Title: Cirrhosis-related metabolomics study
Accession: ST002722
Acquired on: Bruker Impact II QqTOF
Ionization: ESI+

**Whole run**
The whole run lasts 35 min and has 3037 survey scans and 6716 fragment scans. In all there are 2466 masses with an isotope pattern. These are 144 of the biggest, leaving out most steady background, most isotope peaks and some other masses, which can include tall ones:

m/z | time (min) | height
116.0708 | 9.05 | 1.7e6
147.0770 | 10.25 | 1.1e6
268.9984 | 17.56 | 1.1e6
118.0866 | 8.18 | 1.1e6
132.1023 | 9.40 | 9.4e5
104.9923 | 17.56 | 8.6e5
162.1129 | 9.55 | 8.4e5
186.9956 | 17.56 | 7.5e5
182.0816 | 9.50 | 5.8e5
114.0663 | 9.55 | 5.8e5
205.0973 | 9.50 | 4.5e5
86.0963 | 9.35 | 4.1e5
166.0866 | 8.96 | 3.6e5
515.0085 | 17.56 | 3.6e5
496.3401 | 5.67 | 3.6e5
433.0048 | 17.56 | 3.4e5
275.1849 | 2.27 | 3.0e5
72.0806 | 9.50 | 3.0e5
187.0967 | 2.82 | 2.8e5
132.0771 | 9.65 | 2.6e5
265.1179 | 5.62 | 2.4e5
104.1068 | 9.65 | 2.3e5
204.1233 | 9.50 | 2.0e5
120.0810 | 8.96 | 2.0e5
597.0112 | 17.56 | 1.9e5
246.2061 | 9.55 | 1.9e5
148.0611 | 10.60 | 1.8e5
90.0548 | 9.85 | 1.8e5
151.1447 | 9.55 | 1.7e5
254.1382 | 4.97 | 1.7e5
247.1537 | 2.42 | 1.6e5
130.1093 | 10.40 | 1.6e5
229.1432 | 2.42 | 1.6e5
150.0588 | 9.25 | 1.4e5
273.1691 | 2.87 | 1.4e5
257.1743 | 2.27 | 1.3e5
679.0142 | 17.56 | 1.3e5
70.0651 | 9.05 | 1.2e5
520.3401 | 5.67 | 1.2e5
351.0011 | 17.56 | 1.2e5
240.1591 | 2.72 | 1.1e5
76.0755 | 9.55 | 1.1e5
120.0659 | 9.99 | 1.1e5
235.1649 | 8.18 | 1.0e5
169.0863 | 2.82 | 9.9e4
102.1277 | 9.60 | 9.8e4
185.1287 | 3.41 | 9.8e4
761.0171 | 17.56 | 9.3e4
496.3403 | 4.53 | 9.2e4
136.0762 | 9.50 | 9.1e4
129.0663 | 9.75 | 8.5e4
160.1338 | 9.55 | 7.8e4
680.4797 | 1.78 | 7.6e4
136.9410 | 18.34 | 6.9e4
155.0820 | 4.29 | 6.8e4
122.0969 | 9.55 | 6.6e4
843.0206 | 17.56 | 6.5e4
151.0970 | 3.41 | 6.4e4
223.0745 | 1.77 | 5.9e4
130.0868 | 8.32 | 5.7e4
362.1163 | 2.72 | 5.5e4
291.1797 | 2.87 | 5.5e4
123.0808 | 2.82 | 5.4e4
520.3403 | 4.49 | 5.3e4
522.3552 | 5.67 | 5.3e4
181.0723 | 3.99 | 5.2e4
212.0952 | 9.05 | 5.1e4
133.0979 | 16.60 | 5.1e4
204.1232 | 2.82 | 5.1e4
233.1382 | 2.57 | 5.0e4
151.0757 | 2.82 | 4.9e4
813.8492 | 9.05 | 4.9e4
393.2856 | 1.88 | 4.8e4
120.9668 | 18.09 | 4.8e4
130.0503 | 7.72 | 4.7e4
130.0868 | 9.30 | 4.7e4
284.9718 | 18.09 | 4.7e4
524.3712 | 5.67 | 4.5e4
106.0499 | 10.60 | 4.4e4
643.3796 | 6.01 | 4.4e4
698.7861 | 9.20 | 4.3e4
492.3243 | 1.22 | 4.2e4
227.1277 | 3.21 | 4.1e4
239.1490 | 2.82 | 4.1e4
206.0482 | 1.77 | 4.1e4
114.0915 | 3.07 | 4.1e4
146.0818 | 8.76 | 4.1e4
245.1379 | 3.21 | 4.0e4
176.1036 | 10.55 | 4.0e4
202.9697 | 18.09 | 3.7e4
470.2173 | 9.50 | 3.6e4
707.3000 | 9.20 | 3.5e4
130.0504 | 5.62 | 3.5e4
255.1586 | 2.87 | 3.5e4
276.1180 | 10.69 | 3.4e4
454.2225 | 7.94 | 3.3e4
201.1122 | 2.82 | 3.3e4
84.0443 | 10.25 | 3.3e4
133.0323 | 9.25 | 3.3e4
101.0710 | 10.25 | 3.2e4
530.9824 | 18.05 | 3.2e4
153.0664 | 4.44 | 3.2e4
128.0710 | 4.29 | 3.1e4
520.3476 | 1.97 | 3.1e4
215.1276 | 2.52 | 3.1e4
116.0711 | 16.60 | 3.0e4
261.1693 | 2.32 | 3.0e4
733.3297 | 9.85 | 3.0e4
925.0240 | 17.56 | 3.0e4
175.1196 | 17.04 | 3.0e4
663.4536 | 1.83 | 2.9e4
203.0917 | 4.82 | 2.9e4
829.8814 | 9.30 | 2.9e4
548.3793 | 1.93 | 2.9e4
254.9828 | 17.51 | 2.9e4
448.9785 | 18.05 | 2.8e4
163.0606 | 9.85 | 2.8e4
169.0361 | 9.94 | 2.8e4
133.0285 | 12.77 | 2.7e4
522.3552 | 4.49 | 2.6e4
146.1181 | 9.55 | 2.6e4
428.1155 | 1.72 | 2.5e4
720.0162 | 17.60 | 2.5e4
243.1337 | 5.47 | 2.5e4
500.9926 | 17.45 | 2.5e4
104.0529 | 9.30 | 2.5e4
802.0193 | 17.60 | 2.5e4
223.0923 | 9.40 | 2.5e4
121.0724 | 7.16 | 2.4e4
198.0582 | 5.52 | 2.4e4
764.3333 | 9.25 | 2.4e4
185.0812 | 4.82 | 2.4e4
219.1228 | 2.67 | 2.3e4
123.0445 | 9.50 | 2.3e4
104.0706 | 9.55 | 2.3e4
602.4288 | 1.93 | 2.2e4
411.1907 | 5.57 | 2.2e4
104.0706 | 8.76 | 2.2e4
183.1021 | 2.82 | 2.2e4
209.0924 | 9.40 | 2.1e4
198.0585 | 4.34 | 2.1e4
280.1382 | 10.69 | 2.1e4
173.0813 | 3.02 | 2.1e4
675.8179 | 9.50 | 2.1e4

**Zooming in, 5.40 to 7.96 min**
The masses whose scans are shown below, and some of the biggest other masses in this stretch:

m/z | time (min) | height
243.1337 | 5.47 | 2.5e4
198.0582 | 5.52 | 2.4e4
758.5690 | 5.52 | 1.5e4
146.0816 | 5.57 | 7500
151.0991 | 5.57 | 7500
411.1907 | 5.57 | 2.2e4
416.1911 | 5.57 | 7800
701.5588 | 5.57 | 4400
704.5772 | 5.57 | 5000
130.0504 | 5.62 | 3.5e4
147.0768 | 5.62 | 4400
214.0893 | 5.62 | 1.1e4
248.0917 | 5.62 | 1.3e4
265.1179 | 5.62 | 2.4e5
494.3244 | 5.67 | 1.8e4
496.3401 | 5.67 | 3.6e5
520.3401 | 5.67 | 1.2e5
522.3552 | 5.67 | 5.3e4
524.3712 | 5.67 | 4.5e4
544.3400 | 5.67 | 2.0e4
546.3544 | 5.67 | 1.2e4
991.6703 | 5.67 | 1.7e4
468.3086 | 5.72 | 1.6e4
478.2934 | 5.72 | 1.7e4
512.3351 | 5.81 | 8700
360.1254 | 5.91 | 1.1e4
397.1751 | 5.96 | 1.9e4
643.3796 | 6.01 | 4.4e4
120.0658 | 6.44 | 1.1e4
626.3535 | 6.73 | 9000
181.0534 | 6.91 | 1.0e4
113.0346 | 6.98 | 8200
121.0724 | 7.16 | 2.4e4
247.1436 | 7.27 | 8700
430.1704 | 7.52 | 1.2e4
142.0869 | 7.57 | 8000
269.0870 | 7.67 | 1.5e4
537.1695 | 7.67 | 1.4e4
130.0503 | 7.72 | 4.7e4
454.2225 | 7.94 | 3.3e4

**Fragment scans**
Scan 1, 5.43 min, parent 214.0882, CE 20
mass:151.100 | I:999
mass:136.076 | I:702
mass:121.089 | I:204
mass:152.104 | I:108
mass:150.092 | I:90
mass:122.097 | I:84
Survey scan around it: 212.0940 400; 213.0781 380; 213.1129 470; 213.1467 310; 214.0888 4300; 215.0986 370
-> C10H16NO2S+; most likely C10H15NO2S as [M+H]+. No structure assigned. Estimated probability 0.97. Class: Pyridines and derivatives.
Peaks: 122.097: C8H12N+ loss of C2H4O2S; 136.076: C8H10NO+ loss of C2H6OS; 150.092: C9H12NO+ loss of CH4OS
Possible structures for C10H15NO2S [M+H]+ (probability): 45% 4-methoxy-3,5-dimethyl-2-(methylsulfinylmethyl)pyridine, COc1c(C)cnc(CS(C)=O)c1C; 55% other

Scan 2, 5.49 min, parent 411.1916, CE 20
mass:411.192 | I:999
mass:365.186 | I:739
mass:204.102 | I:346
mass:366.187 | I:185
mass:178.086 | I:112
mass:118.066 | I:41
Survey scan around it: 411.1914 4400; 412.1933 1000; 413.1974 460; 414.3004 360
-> C23H27N2O5+; most likely C23H26N2O5 as [M+H]+. No structure assigned. Estimated probability 1.00.
Peaks: 118.066: C8H8N+; 178.086: C10H12NO2+; 204.102: C12H14NO2+; 365.186: C22H25N2O3+ loss of CH2O2; 411.192: C23H27N2O5+ precursor
Possible structures for C23H26N2O5 [M+H]+ (probability): 20% COC(=O)CN1C(=O)C(NC(CCc2ccccc2)C(=O)O)CCc2ccccc21 (in silico); 7% O=C(O)CN1C(=O)C(NC(CCc2ccccc2)C(=O)O)CCCc2ccccc21; 73% other

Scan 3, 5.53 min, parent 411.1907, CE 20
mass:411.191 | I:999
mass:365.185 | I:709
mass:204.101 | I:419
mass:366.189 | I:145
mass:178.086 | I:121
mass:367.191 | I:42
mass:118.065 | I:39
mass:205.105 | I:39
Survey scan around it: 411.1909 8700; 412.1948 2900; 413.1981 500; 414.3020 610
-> C23H27N2O5+; most likely C23H26N2O5 as [M+H]+. No structure assigned. Estimated probability 1.00. Class: Carboxylic acids and derivatives.
Peaks: 118.065: C8H8N+; 178.086: C10H12NO2+; 204.101: C12H14NO2+; 365.185: C22H25N2O3+ loss of CH2O2; 411.191: C23H27N2O5+ precursor
Possible structures for C23H26N2O5 [M+H]+ (probability): 20% COC(=O)CN1C(=O)C(NC(CCc2ccccc2)C(=O)O)CCc2ccccc21 (in silico); 7% O=C(O)CN1C(=O)C(NC(CCc2ccccc2)C(=O)O)CCCc2ccccc21; 73% other

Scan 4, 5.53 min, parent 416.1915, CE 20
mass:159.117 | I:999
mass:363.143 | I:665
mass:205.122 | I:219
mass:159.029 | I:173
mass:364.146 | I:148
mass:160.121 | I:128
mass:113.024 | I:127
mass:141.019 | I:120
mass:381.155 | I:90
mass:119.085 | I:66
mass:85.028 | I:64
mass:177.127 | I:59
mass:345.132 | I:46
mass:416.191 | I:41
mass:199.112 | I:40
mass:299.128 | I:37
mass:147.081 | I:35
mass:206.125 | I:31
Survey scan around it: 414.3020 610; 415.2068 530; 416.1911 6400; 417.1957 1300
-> C19H30NO9+; most likely C19H26O9 as [M+NH4]+. No structure assigned. Estimated probability 0.97.
Peaks: 85.028: C4H5O2+; 113.024: C5H5O3+; 119.085: C9H11+; 141.019: C6H5O4+; 159.029: C6H7O5+; 159.117: C12H15+; 177.127: C12H17O+; 199.112: C14H15O+; 205.122: C13H17O2+; 345.132: C19H21O6+; 363.143: C19H23O7+ loss of 2 H2O + NH3; 381.155: C19H25O8+ loss of H2O + NH3; 416.191: C19H30NO9+ precursor

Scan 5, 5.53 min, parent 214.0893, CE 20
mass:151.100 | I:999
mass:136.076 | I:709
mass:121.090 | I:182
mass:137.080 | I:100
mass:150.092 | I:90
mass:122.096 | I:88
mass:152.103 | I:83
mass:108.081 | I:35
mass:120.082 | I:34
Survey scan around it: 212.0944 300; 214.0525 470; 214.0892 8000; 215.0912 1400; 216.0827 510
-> C10H16NO2S+; most likely C10H15NO2S as [M+H]+. No structure assigned. Estimated probability 0.97. Class: Pyridines and derivatives.
Peaks: 122.096: C8H12N+ loss of C2H4O2S; 136.076: C8H10NO+ loss of C2H6OS; 150.092: C9H12NO+ loss of CH4OS
Possible structures for C10H15NO2S [M+H]+ (probability): 45% 4-methoxy-3,5-dimethyl-2-(methylsulfinylmethyl)pyridine, COc1c(C)cnc(CS(C)=O)c1C; 55% other

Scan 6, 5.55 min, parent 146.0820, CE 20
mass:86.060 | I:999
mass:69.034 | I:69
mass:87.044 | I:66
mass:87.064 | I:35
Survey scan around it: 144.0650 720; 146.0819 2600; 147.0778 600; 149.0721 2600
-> Likely 4-acetamidobutanoate, CC(=O)NCCCC(=O)O (C6H11NO3, [M+H]+). Estimated probability 0.76.
Peaks: 69.034: C4H5O+ loss of C2H7NO2; 86.060: C4H8NO+ (piece *CCNC(C)=O); 87.044: C4H7O2+ (piece *CCCC(=O)O)
Possible structures for C6H11NO3 [M+H]+ (probability): 76% 4-acetamidobutanoate, CC(=O)NCCCC(=O)O; 24% other

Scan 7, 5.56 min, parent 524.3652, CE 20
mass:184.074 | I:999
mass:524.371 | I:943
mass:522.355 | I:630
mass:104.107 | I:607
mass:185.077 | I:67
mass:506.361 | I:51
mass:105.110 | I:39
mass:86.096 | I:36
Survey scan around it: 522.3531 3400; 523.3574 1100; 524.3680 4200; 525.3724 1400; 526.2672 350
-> The ion is C26H55NO7P+. This scan alone may not settle the call. Estimated probability 0.97.
Peaks: 104.107: C5H14NO+; 184.074: C5H15NO4P+; 506.361: C26H53NO6P+ loss of H2O; 524.371: C26H55NO7P+ precursor

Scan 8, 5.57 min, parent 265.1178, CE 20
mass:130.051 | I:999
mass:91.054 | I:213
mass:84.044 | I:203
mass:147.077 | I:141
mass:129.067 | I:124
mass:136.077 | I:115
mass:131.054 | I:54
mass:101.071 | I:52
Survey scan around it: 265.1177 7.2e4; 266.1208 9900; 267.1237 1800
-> Neutral formula C13H16N2O4 ([M+H]+); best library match Phenylacetylglutamine, SMILES N(C(=O)Cc1ccccc1)C(CCC(N)=O)C(=O)O. Belongs to Organic acids and derivatives / Carboxylic acids and derivatives.
Peaks: 84.044: C4H6NO+; 91.054: C7H7+ benzyl/tropylium; 101.071: C4H9N2O+; 129.067: C5H9N2O2+; 130.051: C5H8NO3+ (piece *C(CCC(N)=O)C(=O)O); 136.077: C8H10NO+ (piece *NC(=O)Cc1ccccc1); 147.077: C5H11N2O3+ (piece *NC(CCC(N)=O)C(=O)O)

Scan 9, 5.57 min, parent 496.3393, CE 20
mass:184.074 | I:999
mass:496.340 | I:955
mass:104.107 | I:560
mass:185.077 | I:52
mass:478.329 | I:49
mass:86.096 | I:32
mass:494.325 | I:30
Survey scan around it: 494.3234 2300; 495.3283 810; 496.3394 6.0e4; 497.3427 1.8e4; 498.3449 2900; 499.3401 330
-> Lipid: LPC 16:0 (C24H50NO7P, [M+H]+). The spectrum gives chain length, not branching or attachment site.
Peaks: 104.107: C5H14NO+; 184.074: C5H15NO4P+; 478.329: C24H49NO6P+ loss of H2O; 496.340: C24H51NO7P+ precursor

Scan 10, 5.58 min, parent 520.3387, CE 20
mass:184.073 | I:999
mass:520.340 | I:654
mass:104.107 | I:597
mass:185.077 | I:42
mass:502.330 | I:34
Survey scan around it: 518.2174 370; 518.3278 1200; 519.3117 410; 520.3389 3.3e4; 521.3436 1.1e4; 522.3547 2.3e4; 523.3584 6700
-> [M+H]+ of LPC 18:2, C26H50NO7P (rule-based lipid annotation).
Peaks: 104.107: C5H14NO+; 184.073: C5H15NO4P+; 520.340: C26H51NO7P+ precursor

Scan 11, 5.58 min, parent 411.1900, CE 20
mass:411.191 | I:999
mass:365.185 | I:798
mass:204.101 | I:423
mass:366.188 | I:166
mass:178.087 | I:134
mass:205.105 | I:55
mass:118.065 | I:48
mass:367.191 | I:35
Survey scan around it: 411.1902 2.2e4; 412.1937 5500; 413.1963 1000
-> C23H27N2O5+; most likely C23H26N2O5 as [M+H]+. No structure assigned. Estimated probability 1.00. Class: Carboxylic acids and derivatives.
Peaks: 118.065: C8H8N+; 178.087: C10H12NO2+; 204.101: C12H14NO2+; 365.185: C22H25N2O3+ loss of CH2O2; 411.191: C23H27N2O5+ precursor
Possible structures for C23H26N2O5 [M+H]+ (probability): 20% COC(=O)CN1C(=O)C(NC(CCc2ccccc2)C(=O)O)CCc2ccccc21 (in silico); 7% O=C(O)CN1C(=O)C(NC(CCc2ccccc2)C(=O)O)CCCc2ccccc21; 73% other

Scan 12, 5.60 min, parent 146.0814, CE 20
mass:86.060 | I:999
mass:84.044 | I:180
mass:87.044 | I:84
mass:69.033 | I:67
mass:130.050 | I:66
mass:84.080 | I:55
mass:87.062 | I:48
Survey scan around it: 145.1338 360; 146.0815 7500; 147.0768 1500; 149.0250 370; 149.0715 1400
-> Likely 4-acetamidobutanoate, CC(=O)NCCCC(=O)O (C6H11NO3, [M+H]+). Estimated probability 0.80. Class: Carboxylic acids and derivatives.
Peaks: 69.033: C4H5O+ loss of C2H7NO2; 84.044: C4H6NO+ loss of C2H6O2; 84.080: C5H10N+ loss of CH2O3; 86.060: C4H8NO+ (piece *CCNC(C)=O); 87.044: C4H7O2+ (piece *CCCC(=O)O); 130.050: C5H8NO3+ loss of CH4
Possible structures for C6H11NO3 [M+H]+ (probability): 80% 4-acetamidobutanoate, CC(=O)NCCCC(=O)O; 20% other

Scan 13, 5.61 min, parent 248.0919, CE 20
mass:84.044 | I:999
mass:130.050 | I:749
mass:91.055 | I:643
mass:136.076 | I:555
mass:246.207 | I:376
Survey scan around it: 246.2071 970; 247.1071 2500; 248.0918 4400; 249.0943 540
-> C13H14NO4+; most likely C13H13NO4 as [M+H]+. No structure assigned. Estimated probability 0.72.
Peaks: 84.044: C4H6NO+; 91.055: C7H7+; 130.050: C5H8NO3+; 136.076: C8H10NO+
Possible structures (probability): 11% 5-oxo-1-(2-phenylacetyl)pyrrolidine-2-carboxylic acid, O=C(O)C1CCC(=O)N1C(=O)Cc1ccccc1 as [M+H]+; 7% N-Phenylacetylglutamic acid, O=C(O)CCC(NC(=O)Cc1ccccc1)C(=O)O as [M+H-H2O]+; 4% N-(2,6-dioxooxan-3-yl)-2-phenylacetamide, O=C(Cc1ccccc1)NC1CCC(=O)OC1=O as [M+H]+; 78% other

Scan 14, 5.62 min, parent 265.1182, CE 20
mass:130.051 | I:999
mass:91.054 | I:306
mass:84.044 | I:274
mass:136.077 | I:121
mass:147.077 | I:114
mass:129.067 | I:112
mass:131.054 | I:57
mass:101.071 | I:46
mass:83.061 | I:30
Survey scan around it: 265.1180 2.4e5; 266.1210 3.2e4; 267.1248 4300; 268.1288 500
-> Phenylacetylglutamine, C13H16N2O4, [M+H]+, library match (level 2). SMILES NC(=O)CCC(NC(=O)Cc1ccccc1)C(=O)O.
Peaks: 83.061: C4H7N2+; 84.044: C4H6NO+; 91.054: C7H7+ benzyl/tropylium; 101.071: C4H9N2O+; 129.067: C5H9N2O2+; 130.051: C5H8NO3+ (piece *C(CCC(N)=O)C(=O)O); 136.077: C8H10NO+ (piece *NC(=O)Cc1ccccc1); 147.077: C5H11N2O3+ (piece *NC(CCC(N)=O)C(=O)O)

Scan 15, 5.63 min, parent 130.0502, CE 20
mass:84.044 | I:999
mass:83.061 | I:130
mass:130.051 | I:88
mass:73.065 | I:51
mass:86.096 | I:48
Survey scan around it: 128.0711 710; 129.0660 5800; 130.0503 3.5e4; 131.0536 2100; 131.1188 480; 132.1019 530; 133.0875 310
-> Comes out with scan 8, which has this ion among its fragments, so it may be a piece formed before the scan. From this scan alone: The ion is C5H8NO3+. May be an in-source fragment. Estimated probability 0.96.
Peaks: 84.044: C4H6NO+ loss of CH2O2; 130.051: C5H8NO3+ precursor

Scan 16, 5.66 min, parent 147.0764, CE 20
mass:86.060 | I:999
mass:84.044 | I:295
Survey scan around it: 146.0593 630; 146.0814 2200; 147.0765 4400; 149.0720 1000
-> Comes out with scan 8, which has this ion among its fragments, so it may be a piece formed before the scan. Going by this scan only: C5H11N2O3+; most likely C5H10N2O3 as [M+H]+. No structure assigned. Estimated probability 0.81.
Peaks: 84.044: C4H6NO+ loss of CH5NO2; 86.060: C4H8NO+ loss of CH3NO2
Possible structures for C5H10N2O3 [M+H]+ (probability): 5% beta-Ureidoisobutyric acid, CC(CNC(N)=O)C(=O)O; 5% 4-Ureido-butyric acid, NC(=O)NCCCC(=O)O; 90% other

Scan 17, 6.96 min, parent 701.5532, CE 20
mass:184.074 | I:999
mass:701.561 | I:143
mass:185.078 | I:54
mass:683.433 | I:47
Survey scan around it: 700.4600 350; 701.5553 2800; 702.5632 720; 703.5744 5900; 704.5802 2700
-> Probably SM 34:2;O2, C39H77N2O6P, as [M+H]+. This scan alone may not settle the call. Estimated probability 0.86.
Peaks: 184.074: C5H15NO4P+; 701.561: C39H78N2O6P+ precursor

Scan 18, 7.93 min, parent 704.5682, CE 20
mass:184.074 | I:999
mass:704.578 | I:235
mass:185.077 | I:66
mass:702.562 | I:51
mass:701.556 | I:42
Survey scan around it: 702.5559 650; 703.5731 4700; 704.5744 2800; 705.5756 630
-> C39H79NO7P+; most likely C39H78NO7P as [M+H]+. No structure assigned. This scan alone may not settle the call. Estimated probability 0.90.
Peaks: 184.074: C5H15NO4P+

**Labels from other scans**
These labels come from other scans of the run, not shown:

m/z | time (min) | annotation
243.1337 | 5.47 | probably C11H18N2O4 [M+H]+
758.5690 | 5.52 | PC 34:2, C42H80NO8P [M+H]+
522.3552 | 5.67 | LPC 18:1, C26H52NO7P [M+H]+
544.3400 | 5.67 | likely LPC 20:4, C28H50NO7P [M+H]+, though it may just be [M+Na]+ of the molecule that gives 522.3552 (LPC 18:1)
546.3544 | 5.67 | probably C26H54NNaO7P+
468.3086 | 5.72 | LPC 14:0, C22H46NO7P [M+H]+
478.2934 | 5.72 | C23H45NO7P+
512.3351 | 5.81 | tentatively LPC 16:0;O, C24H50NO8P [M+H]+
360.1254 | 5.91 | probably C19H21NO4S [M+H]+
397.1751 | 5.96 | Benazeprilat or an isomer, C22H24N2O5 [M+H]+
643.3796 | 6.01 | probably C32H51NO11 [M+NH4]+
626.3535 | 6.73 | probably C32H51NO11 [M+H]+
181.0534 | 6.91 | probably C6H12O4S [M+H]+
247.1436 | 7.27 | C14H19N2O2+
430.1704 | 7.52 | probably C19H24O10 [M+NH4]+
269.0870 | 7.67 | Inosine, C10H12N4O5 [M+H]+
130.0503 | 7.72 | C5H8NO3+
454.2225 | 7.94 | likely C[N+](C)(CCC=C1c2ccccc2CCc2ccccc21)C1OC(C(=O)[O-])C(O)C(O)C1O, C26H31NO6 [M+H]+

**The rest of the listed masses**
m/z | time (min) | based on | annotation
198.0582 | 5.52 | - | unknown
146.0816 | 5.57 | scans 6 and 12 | likely 4-acetamidobutanoate, C6H11NO3 [M+H]+
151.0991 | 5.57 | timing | probably an in-source fragment of the molecule that gives 214.0893 (C10H15NO2S)
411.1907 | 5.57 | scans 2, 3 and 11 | probably C23H26N2O5 [M+H]+
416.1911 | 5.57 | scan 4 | probably C19H26O9 [M+NH4]+
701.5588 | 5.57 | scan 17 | likely SM 34:2;O2, C39H77N2O6P [M+H]+
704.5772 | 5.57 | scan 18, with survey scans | probably an isotope peak of 703.5740, and not the ion that its scan alone suggests
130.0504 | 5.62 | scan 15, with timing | C5H8NO3+, probably an in-source fragment of the molecule that gives 265.1179 (putatively Phenylacetylglutamine)
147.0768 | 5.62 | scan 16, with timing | C5H11N2O3+, probably an in-source fragment of the molecule that gives 265.1179 (putatively Phenylacetylglutamine)
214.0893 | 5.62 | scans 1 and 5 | probably C10H15NO2S [M+H]+
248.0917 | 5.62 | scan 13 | probably C13H13NO4 [M+H]+
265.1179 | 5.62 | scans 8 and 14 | putatively Phenylacetylglutamine, C13H16N2O4 [M+H]+
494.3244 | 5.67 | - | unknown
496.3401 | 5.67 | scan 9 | LPC 16:0, C24H50NO7P [M+H]+
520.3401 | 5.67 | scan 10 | LPC 18:2, C26H50NO7P [M+H]+
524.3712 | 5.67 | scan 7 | probably C26H55NO7P+
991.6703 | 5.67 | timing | probably [2M+H]+ of the molecule that gives 496.3401 (LPC 16:0)
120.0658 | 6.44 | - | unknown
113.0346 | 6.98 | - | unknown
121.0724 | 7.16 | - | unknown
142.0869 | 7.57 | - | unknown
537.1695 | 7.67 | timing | probably [2M+H]+ of the molecule that gives 269.0870 (Inosine)

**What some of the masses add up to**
- At 5.62 min, 3 masses probably come from one molecule, putatively Phenylacetylglutamine (C13H16N2O4): 265.1179 [M+H]+, 130.0504 fragment and 147.0768 fragment.
- At 5.62 min, 2 masses probably come from one molecule, C10H15NO2S: 214.0893 [M+H]+ and 151.0991 fragment.
- At 5.67 min, 2 masses probably come from one molecule, LPC 16:0 (C24H50NO7P): 496.3401 [M+H]+ and 991.6703 [2M+H]+.
- At 7.67 min, 2 masses probably come from one molecule, Inosine (C10H12N4O5): 269.0870 [M+H]+ and 537.1695 [2M+H]+.